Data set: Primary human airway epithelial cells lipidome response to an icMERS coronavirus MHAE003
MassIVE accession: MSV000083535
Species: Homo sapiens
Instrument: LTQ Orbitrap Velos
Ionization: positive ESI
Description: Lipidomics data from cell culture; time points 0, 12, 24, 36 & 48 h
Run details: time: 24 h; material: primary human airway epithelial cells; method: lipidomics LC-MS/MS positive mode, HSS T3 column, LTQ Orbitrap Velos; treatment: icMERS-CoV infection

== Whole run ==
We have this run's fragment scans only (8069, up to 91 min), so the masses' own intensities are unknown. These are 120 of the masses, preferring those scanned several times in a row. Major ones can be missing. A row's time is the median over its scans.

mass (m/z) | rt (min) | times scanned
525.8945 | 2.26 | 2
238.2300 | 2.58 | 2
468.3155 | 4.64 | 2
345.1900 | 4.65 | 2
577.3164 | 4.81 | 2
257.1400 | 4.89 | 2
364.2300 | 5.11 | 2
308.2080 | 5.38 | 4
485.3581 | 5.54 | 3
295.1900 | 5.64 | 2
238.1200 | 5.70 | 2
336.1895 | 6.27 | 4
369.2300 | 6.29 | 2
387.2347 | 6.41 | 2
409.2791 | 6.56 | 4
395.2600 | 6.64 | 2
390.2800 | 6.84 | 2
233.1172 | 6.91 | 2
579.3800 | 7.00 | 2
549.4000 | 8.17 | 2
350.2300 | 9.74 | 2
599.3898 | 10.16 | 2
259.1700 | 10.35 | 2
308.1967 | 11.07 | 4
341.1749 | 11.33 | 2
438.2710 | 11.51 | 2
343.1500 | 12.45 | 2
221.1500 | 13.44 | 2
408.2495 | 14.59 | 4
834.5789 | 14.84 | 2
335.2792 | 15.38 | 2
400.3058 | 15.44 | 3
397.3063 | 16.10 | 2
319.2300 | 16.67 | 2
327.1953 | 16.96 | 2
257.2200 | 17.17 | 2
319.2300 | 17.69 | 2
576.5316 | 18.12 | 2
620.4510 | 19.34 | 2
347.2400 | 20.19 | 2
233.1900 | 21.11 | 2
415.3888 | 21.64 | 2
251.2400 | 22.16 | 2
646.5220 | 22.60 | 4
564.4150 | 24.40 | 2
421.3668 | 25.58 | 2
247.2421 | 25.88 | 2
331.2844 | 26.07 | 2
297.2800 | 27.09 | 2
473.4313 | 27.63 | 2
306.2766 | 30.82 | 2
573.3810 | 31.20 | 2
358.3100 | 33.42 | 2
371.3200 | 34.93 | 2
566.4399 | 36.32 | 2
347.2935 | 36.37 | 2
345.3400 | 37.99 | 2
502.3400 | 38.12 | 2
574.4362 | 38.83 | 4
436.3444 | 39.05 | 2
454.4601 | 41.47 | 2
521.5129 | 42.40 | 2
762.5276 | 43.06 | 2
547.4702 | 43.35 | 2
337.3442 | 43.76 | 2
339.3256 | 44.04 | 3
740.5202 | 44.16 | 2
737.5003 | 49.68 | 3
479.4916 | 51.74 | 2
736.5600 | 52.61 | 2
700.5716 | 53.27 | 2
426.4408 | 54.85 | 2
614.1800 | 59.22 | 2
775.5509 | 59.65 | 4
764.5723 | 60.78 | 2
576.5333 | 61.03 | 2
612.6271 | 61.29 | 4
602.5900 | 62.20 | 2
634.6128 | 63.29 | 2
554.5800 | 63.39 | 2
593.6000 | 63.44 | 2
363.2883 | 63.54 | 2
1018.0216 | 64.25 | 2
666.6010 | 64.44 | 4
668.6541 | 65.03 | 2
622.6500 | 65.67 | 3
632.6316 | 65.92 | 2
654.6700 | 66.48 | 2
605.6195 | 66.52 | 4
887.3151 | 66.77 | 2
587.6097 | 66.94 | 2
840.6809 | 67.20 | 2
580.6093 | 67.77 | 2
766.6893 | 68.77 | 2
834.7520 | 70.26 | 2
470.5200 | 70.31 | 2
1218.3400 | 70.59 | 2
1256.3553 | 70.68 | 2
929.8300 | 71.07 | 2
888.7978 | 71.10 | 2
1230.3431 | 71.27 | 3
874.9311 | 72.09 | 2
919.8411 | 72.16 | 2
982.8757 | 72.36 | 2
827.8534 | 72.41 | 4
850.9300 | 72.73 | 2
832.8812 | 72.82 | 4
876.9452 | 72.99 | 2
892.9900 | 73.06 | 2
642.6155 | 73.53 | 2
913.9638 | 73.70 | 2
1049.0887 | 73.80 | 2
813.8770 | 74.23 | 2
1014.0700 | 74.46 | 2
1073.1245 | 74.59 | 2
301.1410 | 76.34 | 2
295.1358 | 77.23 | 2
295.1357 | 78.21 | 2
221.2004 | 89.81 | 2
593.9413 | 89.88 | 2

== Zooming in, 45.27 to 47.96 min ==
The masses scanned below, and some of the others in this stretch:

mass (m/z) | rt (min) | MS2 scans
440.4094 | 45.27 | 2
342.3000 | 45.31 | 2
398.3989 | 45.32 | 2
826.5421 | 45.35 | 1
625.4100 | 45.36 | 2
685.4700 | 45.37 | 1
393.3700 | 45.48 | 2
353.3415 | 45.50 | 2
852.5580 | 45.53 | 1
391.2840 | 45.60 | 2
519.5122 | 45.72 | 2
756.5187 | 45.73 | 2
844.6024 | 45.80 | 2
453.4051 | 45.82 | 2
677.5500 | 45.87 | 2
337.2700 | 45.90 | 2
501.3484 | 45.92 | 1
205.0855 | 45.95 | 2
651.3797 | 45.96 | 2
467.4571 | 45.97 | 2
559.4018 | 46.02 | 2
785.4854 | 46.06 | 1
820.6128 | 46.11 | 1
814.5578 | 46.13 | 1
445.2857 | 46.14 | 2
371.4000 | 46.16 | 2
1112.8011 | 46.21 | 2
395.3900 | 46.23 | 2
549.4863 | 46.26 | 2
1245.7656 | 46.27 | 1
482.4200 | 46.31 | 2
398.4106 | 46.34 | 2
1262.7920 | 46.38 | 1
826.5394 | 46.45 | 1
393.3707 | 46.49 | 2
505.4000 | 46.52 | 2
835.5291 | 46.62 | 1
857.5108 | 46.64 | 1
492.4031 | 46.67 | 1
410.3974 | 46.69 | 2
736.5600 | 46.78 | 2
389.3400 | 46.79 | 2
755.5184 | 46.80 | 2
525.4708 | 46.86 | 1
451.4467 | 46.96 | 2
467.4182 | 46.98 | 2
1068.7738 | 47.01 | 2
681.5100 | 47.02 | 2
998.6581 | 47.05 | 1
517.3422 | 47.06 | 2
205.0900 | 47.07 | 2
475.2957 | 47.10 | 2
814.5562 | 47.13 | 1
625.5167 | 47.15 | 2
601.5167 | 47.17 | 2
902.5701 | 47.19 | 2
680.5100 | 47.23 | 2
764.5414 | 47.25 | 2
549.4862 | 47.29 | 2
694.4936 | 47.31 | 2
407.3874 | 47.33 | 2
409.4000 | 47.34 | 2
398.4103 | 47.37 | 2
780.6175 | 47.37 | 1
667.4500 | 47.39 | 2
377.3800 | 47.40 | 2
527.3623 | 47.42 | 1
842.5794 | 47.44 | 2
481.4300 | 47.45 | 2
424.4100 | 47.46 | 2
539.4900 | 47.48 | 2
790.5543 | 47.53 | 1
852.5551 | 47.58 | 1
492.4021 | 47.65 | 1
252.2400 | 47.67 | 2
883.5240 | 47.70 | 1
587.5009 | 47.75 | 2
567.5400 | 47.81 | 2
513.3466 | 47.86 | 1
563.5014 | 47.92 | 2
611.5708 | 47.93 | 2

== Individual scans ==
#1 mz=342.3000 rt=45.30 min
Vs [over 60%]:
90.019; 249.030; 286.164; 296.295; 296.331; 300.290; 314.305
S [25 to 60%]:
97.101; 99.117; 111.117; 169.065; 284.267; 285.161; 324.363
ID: C20H40NO3+; most likely C20H39NO3 as [M+H]+. No structure assigned.
Peak formulas, by exact mass: m/z 90.019 C2H4NO3+ | m/z 97.101 C7H13+ | m/z 99.117 C7H15+ | m/z 111.117 C8H15+ | m/z 296.295 C19H38NO+ (loss of CH2O2) | m/z 300.290 C18H38NO2+ (loss of C2H2O) | m/z 314.305 C19H40NO2+ (loss of CO)

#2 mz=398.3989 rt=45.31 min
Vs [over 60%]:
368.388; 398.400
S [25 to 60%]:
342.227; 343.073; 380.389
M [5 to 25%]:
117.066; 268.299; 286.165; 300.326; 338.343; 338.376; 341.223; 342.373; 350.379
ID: C25H52NO2+; most likely C25H51NO2 as [M+H]+. No structure assigned.
Peak formulas, by exact mass: m/z 268.299 C18H38N+ | m/z 300.326 C19H42NO+ (loss of C6H10O) | m/z 338.343 C22H44NO+ (loss of C3H8O) | m/z 338.376 C23H48N+ (loss of C2H4O2) | m/z 342.373 C22H48NO+ (loss of C3H4O) | m/z 350.379 C24H48N+ (loss of CH4O2) | m/z 368.388 C24H50NO+ (loss of CH2O) | m/z 380.389 C25H50NO+ (loss of H2O) | m/z 398.400 C25H52NO2+ (precursor)

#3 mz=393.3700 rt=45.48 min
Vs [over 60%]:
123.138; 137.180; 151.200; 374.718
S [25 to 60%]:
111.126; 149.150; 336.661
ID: Tentative composition C26H49O2+. This scan alone may not settle the call. Some main peaks are unassigned, so the spectrum may be mixed.

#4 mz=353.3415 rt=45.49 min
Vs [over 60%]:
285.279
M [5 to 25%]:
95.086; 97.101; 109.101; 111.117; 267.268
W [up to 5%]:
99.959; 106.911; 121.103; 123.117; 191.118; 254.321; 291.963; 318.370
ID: C23H45O2+; most likely C23H44O2 as [M+H]+. No structure assigned.
Peak formulas, by exact mass: m/z 95.086 C7H11+ | m/z 97.101 C7H13+ | m/z 109.101 C8H13+ | m/z 111.117 C8H15+ | m/z 123.117 C9H15+ | m/z 267.268 C18H35O+ (loss of C5H10O) | m/z 285.279 C18H37O2+ (loss of C5H8)

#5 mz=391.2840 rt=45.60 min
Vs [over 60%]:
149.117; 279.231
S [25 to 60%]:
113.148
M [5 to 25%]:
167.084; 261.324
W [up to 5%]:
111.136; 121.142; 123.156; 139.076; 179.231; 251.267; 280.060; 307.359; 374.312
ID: Tentative composition C24H39O4+.
Peak formulas, by exact mass: m/z 149.117 C7H17O3+ | m/z 279.231 C18H31O2+

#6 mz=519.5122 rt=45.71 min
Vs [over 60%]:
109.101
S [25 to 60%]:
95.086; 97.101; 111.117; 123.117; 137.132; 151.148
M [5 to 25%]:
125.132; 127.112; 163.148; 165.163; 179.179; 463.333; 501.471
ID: Ranked ion formulas (unconfirmed): C35H67O2+, score 0.72. Under C35H67O2+: assigned ions: 179.179 C13H23+, 165.163 C12H21+, 163.148 C12H19+, 151.148 C11H19+, 137.132 C10H17+, 127.112 C8H15O+, 125.132 C9H17+, 123.117 C9H15+, 111.117 C8H15+, 109.101 C8H13+, 97.101 C7H13+, 95.086 C7H11+. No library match.

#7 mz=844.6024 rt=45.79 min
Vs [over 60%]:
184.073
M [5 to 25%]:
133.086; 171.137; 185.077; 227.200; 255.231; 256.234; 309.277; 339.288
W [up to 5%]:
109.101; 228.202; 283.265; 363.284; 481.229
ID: Tentative composition C46H87NO10P+.
Peak formulas, by exact mass: m/z 171.137 C10H19O2+ | m/z 184.073 C5H15NO4P+ | m/z 227.200 C14H27O2+ | m/z 255.231 C16H31O2+ | m/z 309.277 C20H37O2+ | m/z 339.288 C21H39O3+

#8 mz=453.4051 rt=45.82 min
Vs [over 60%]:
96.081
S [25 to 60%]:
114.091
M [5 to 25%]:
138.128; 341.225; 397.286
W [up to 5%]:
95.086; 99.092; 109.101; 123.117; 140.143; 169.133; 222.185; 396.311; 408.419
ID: Small ions: 138.128 C9H16N+, 96.081 C6H10N+. Ranked ion formulas (unconfirmed): C27H53N2O3+, score 0.25. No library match.

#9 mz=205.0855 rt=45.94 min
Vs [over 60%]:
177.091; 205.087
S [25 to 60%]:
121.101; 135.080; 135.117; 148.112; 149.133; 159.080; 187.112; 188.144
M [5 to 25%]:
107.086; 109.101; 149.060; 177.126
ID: Tentative composition C12H13O3+. This scan alone may not settle the call.

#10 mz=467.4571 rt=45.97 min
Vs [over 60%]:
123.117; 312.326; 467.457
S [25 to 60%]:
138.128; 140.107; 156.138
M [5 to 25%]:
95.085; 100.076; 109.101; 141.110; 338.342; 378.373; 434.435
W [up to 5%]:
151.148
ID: C29H59N2O2+; most likely C29H58N2O2 as [M+H]+. No structure assigned.
Peak formulas, by exact mass: m/z 95.085 C7H11+ | m/z 100.076 C5H10NO+ | m/z 109.101 C8H13+ | m/z 123.117 C9H15+ | m/z 138.128 C9H16N+ | m/z 140.107 C8H14NO+ | m/z 151.148 C11H19+ | m/z 156.138 C9H18NO+ | m/z 312.326 C20H42NO+ | m/z 338.342 C22H44NO+ | m/z 378.373 C25H48NO+ (loss of C4H11NO) | m/z 467.457 C29H59N2O2+ (precursor)
Possible structures for C29H58N2O2 [M+H]+ (probability): CCCCCCCCCCCCCCCCCCCC(=O)NC1CC(C)(C)N(O)C(C)(C)C1 (in silico), p=20% | something else, p=80%

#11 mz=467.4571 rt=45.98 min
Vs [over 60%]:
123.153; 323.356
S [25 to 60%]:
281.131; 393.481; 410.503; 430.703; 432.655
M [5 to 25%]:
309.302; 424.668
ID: Tentative composition C29H59N2O2+. This scan alone may not settle the call.

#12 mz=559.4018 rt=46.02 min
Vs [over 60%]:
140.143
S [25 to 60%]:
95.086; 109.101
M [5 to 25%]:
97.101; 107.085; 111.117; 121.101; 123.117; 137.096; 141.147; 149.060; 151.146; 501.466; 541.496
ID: Small ions: 140.143 C9H18N+, 137.096 C9H13O+, 123.117 C9H15+, 121.101 C9H13+, 111.117 C8H15+, 109.101 C8H13+, 107.085 C8H11+, 97.101 C7H13+, 95.086 C7H11+. No confident formula. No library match.

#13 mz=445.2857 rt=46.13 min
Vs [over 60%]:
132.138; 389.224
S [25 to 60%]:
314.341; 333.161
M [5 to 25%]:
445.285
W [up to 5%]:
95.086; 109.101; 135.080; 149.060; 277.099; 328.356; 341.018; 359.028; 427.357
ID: Losses from the precursor: C4H8 to 389.224. Small ions: 132.138 C7H18NO+. No confident formula. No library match.

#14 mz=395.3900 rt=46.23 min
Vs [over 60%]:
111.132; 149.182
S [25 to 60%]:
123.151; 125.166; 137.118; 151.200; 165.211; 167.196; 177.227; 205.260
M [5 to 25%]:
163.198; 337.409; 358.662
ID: Ion formula C26H51O2+; adduct and structure open. This scan alone may not settle the call. Some main peaks are unassigned, so the spectrum may be mixed.

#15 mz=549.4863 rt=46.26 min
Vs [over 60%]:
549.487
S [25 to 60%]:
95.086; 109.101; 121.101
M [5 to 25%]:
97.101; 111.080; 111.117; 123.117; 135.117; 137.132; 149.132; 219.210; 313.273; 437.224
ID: C35H65O4+; most likely C35H66O5 as [M+H-H2O]+. No structure assigned.
Peak formulas, by exact mass: m/z 95.086 C7H11+ | m/z 97.101 C7H13+ | m/z 109.101 C8H13+ | m/z 111.080 C7H11O+ | m/z 111.117 C8H15+ | m/z 121.101 C9H13+ | m/z 123.117 C9H15+ | m/z 135.117 C10H15+ | m/z 137.132 C10H17+ | m/z 149.132 C11H17+ | m/z 219.210 C16H27+ | m/z 313.273 C19H37O3+ | m/z 549.487 C35H65O4+ (precursor)

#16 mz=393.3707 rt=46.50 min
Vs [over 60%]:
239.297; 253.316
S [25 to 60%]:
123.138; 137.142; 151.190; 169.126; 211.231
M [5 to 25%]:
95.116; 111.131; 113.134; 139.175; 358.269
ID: Tentative composition C26H49O2+. This scan alone may not settle the call. Some main peaks are unassigned, so the spectrum may be mixed.

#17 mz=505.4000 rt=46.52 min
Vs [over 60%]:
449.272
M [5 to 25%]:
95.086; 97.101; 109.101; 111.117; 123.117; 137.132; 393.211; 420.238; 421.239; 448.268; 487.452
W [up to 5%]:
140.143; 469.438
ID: Small ions: 137.132 C10H17+, 123.117 C9H15+, 111.117 C8H15+, 109.101 C8H13+, 97.101 C7H13+, 95.086 C7H11+. No confident formula. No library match.

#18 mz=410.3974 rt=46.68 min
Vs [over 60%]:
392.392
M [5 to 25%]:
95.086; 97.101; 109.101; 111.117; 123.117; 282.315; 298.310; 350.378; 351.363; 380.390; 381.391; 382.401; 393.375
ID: C26H52NO2+; most likely C26H51NO2 as [M+H]+. No structure assigned.

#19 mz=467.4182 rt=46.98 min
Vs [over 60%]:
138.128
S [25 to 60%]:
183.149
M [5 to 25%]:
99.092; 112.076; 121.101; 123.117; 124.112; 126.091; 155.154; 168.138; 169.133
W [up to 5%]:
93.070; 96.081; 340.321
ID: C28H55N2O3+; most likely C28H54N2O3 as [M+H]+. No structure assigned. Class: Fatty Acyls.
Peak formulas, by exact mass: m/z 96.081 C6H10N+ | m/z 99.092 C5H11N2+ | m/z 112.076 C6H10NO+ | m/z 121.101 C9H13+ | m/z 123.117 C9H15+ | m/z 124.112 C8H14N+ | m/z 126.091 C7H12NO+ | m/z 138.128 C9H16N+ | m/z 155.154 C9H19N2+ | m/z 168.138 C10H18NO+ | m/z 169.133 C9H17N2O+ | m/z 183.149 C10H19N2O+

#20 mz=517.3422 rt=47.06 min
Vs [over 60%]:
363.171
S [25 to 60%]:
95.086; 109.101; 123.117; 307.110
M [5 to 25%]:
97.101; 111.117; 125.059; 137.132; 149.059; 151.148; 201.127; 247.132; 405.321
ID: Small ions: 151.148 C11H19+, 137.132 C10H17+, 123.117 C9H15+, 111.117 C8H15+, 109.101 C8H13+, 97.101 C7H13+, 95.086 C7H11+. No confident formula. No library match.

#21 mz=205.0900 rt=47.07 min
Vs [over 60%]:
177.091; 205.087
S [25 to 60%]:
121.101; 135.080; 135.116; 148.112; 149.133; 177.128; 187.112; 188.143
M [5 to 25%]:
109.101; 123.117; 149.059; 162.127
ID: Small ions: 123.117 C9H15+, 109.101 C8H13+. No confident formula. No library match.

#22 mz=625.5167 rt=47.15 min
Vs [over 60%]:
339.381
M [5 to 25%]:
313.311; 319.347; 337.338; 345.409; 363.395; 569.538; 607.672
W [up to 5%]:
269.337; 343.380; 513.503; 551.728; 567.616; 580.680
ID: Ion formula C41H69O4+; adduct and structure open. This scan alone may not settle the call. Some main peaks are unassigned, so the spectrum may be mixed.

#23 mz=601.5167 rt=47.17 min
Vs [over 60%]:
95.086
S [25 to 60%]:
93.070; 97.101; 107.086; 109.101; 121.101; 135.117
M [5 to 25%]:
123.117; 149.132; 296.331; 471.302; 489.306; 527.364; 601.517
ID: C39H69O4+; most likely C39H70O5 as [M+H-H2O]+. No structure assigned. Class: Glycerolipids.
Peak formulas, by exact mass: m/z 93.070 C7H9+ | m/z 95.086 C7H11+ | m/z 97.101 C7H13+ | m/z 107.086 C8H11+ | m/z 109.101 C8H13+ | m/z 121.101 C9H13+ | m/z 123.117 C9H15+ | m/z 135.117 C10H15+ | m/z 149.132 C11H17+ | m/z 601.517 C39H69O4+ (precursor)

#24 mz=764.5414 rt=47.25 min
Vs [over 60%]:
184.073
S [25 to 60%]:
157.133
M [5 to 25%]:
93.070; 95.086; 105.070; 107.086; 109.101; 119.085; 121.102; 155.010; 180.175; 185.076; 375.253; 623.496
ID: Tentative composition C40H79NO10P+. This scan alone may not settle the call.
Peak formulas, by exact mass: m/z 93.070 C7H9+ | m/z 95.086 C7H11+ | m/z 105.070 C8H9+ | m/z 107.086 C8H11+ | m/z 109.101 C8H13+ | m/z 119.085 C9H11+ | m/z 121.102 C9H13+ | m/z 155.010 C3H8O5P+ | m/z 180.175 C12H22N+ | m/z 184.073 C5H15NO4P+ | m/z 375.253 C23H35O4+

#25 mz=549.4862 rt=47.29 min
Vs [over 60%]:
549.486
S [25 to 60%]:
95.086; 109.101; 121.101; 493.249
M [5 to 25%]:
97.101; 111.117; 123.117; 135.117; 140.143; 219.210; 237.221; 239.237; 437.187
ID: Ion formula C35H65O4+; adduct and structure open. Class: Glycerolipids.
Peak formulas, by exact mass: m/z 95.086 C7H11+ | m/z 97.101 C7H13+ | m/z 109.101 C8H13+ | m/z 111.117 C8H15+ | m/z 121.101 C9H13+ | m/z 123.117 C9H15+ | m/z 135.117 C10H15+ | m/z 219.210 C16H27+ | m/z 237.221 C16H29O+ | m/z 239.237 C16H31O+ | m/z 549.486 C35H65O4+ (precursor)

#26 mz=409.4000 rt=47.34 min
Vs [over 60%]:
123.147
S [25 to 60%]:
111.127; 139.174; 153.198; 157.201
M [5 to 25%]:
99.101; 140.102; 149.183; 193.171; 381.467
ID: Ion formula C27H53O2+; adduct and structure open. This scan alone may not settle the call. Some main peaks are unassigned, so the spectrum may be mixed.

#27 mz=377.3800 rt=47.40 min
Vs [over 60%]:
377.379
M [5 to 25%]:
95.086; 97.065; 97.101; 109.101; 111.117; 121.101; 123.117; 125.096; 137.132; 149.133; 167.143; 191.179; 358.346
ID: Tentative composition C26H49O+.
Peak formulas, by exact mass: m/z 95.086 C7H11+ | m/z 97.065 C6H9O+ | m/z 97.101 C7H13+ | m/z 109.101 C8H13+ | m/z 111.117 C8H15+ | m/z 121.101 C9H13+ | m/z 123.117 C9H15+ | m/z 125.096 C8H13O+ | m/z 137.132 C10H17+ | m/z 149.133 C11H17+ | m/z 167.143 C11H19O+ | m/z 191.179 C14H23+ | m/z 377.379 C26H49O+ (precursor)

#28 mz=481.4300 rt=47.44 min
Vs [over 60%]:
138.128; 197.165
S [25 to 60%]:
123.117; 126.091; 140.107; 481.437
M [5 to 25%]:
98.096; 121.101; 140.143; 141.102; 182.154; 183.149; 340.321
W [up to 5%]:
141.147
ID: Small ions: 140.143 C9H18N+, 138.128 C9H16N+, 123.117 C9H15+, 121.101 C9H13+, 98.096 C6H12N+. No confident formula. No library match.

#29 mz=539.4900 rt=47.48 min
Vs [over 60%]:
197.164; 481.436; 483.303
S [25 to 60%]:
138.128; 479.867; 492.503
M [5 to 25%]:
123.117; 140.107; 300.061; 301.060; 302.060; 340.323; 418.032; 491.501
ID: Small ions: 138.128 C9H16N+, 123.117 C9H15+. No confident formula. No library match.

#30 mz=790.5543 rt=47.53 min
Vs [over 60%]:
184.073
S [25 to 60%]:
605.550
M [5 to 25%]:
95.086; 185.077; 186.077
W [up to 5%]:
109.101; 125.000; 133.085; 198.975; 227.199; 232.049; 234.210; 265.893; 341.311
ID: [M+H]+ of PS 36:1, C42H80NO10P (rule-based lipid annotation). Only the total of carbons and double bonds is known.
Peak formulas, by exact mass: m/z 95.086 C7H11+ | m/z 605.550 C39H73O4+

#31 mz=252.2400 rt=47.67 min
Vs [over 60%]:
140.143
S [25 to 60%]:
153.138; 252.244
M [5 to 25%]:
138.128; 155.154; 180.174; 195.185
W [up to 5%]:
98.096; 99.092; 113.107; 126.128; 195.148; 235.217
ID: C15H30N3+; most likely C15H29N3 as [M+H]+. No structure assigned.
Peak formulas, by exact mass: m/z 138.128 C9H16N+ | m/z 140.143 C9H18N+ | m/z 153.138 C9H17N2+ (loss of C6H13N) | m/z 155.154 C9H19N2+ (loss of C6H11N) | m/z 180.174 C12H22N+ (loss of C3H8N2) | m/z 195.185 C12H23N2+ (loss of C3H7N) | m/z 252.244 C15H30N3+ (precursor)

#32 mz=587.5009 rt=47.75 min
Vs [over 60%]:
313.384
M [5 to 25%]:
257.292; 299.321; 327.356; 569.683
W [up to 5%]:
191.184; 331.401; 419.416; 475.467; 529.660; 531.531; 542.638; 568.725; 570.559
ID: Tentative composition C38H67O4+. This scan alone may not settle the call. Some main peaks are unassigned, so the spectrum may be mixed.

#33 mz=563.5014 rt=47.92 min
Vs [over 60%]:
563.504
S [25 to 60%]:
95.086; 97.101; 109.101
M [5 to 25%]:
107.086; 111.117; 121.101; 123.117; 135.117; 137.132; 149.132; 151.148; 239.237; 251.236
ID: Ion formula C36H67O4+; adduct and structure open. Class: Glycerolipids.
Peak formulas, by exact mass: m/z 95.086 C7H11+ | m/z 97.101 C7H13+ | m/z 107.086 C8H11+ | m/z 109.101 C8H13+ | m/z 111.117 C8H15+ | m/z 121.101 C9H13+ | m/z 123.117 C9H15+ | m/z 135.117 C10H15+ | m/z 137.132 C10H17+ | m/z 149.132 C11H17+ | m/z 151.148 C11H19+ | m/z 239.237 C16H31O+ | m/z 251.236 C17H31O+ | m/z 563.504 C36H67O4+ (precursor)

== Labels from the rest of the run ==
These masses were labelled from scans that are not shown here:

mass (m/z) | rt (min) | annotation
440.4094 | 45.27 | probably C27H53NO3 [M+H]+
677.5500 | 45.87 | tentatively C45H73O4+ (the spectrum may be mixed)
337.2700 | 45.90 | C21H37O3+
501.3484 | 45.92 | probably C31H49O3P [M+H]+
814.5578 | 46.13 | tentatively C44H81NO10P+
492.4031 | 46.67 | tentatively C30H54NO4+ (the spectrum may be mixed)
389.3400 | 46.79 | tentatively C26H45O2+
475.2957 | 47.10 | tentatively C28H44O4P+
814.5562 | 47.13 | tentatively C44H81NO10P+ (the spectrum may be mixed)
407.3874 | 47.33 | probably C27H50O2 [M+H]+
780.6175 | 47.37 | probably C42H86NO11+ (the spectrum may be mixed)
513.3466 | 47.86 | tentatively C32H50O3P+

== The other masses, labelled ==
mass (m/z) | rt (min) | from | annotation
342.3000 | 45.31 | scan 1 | probably C20H39NO3 [M+H]+
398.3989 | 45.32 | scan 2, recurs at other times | probably C25H51NO2 [M+H]+ (perhaps background, or a peak's tail)
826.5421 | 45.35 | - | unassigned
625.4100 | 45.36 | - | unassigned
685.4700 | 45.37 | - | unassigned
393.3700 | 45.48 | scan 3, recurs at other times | tentatively C26H49O2+ (the spectrum may be mixed) (perhaps background, or a peak's tail)
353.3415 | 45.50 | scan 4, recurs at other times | probably C23H44O2 [M+H]+ (perhaps background, or a peak's tail)
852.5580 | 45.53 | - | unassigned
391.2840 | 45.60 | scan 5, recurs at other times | tentatively C24H39O4+ (perhaps background, or a peak's tail)
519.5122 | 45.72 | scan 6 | unassigned
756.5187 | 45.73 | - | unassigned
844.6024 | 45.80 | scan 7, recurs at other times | tentatively C46H87NO10P+ (perhaps background, or a peak's tail)
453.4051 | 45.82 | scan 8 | unassigned
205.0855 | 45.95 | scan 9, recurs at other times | tentatively C12H13O3+ (perhaps background, or a peak's tail)
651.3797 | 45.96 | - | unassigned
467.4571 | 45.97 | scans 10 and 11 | probably C29H58N2O2 [M+H]+
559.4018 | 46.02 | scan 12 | unassigned
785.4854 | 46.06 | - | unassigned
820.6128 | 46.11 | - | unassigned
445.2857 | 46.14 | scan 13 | unassigned
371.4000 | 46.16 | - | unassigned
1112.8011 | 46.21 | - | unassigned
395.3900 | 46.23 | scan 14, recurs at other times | probably C26H51O2+ (the spectrum may be mixed) (perhaps background, or a peak's tail)
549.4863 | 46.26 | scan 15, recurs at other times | probably C35H66O5 [M+H-H2O]+ (perhaps background, or a peak's tail)
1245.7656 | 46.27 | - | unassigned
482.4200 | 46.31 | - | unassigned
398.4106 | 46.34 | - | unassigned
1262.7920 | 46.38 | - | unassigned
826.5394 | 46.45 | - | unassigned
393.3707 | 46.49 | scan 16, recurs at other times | tentatively C26H49O2+ (the spectrum may be mixed) (perhaps background, or a peak's tail)
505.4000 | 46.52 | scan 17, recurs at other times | unassigned (perhaps background, or a peak's tail)
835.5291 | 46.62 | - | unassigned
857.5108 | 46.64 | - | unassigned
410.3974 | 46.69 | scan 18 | probably C26H51NO2 [M+H]+
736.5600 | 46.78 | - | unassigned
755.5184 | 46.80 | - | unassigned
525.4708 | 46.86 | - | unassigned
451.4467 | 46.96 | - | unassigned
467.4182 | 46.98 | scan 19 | probably C28H54N2O3 [M+H]+
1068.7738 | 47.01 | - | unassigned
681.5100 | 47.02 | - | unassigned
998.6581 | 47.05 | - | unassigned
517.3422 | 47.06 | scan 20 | unassigned
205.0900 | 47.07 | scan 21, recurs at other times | unassigned (perhaps background, or a peak's tail)
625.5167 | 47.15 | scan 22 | probably C41H69O4+ (the spectrum may be mixed)
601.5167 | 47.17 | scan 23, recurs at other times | probably C39H70O5 [M+H-H2O]+ (perhaps background, or a peak's tail)
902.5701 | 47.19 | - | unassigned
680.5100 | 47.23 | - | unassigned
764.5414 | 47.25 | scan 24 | tentatively C40H79NO10P+
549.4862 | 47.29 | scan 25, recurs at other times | C35H65O4+ (perhaps background, or a peak's tail)
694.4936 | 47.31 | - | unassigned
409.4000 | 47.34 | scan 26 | probably C27H53O2+ (the spectrum may be mixed)
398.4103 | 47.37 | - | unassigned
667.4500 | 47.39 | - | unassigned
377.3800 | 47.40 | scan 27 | tentatively C26H49O+
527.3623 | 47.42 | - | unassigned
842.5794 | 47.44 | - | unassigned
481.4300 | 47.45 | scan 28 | unassigned
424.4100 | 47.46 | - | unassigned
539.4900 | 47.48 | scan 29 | unassigned
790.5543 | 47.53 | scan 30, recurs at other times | PS 36:1, C42H80NO10P [M+H]+ (perhaps background, or a peak's tail)
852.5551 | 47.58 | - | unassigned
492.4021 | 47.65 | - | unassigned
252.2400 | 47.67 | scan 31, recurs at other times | probably C15H29N3 [M+H]+ (perhaps background, or a peak's tail)
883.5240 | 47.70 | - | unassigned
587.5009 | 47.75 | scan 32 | tentatively C38H67O4+ (the spectrum may be mixed)
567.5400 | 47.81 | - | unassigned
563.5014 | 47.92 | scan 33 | C36H67O4+
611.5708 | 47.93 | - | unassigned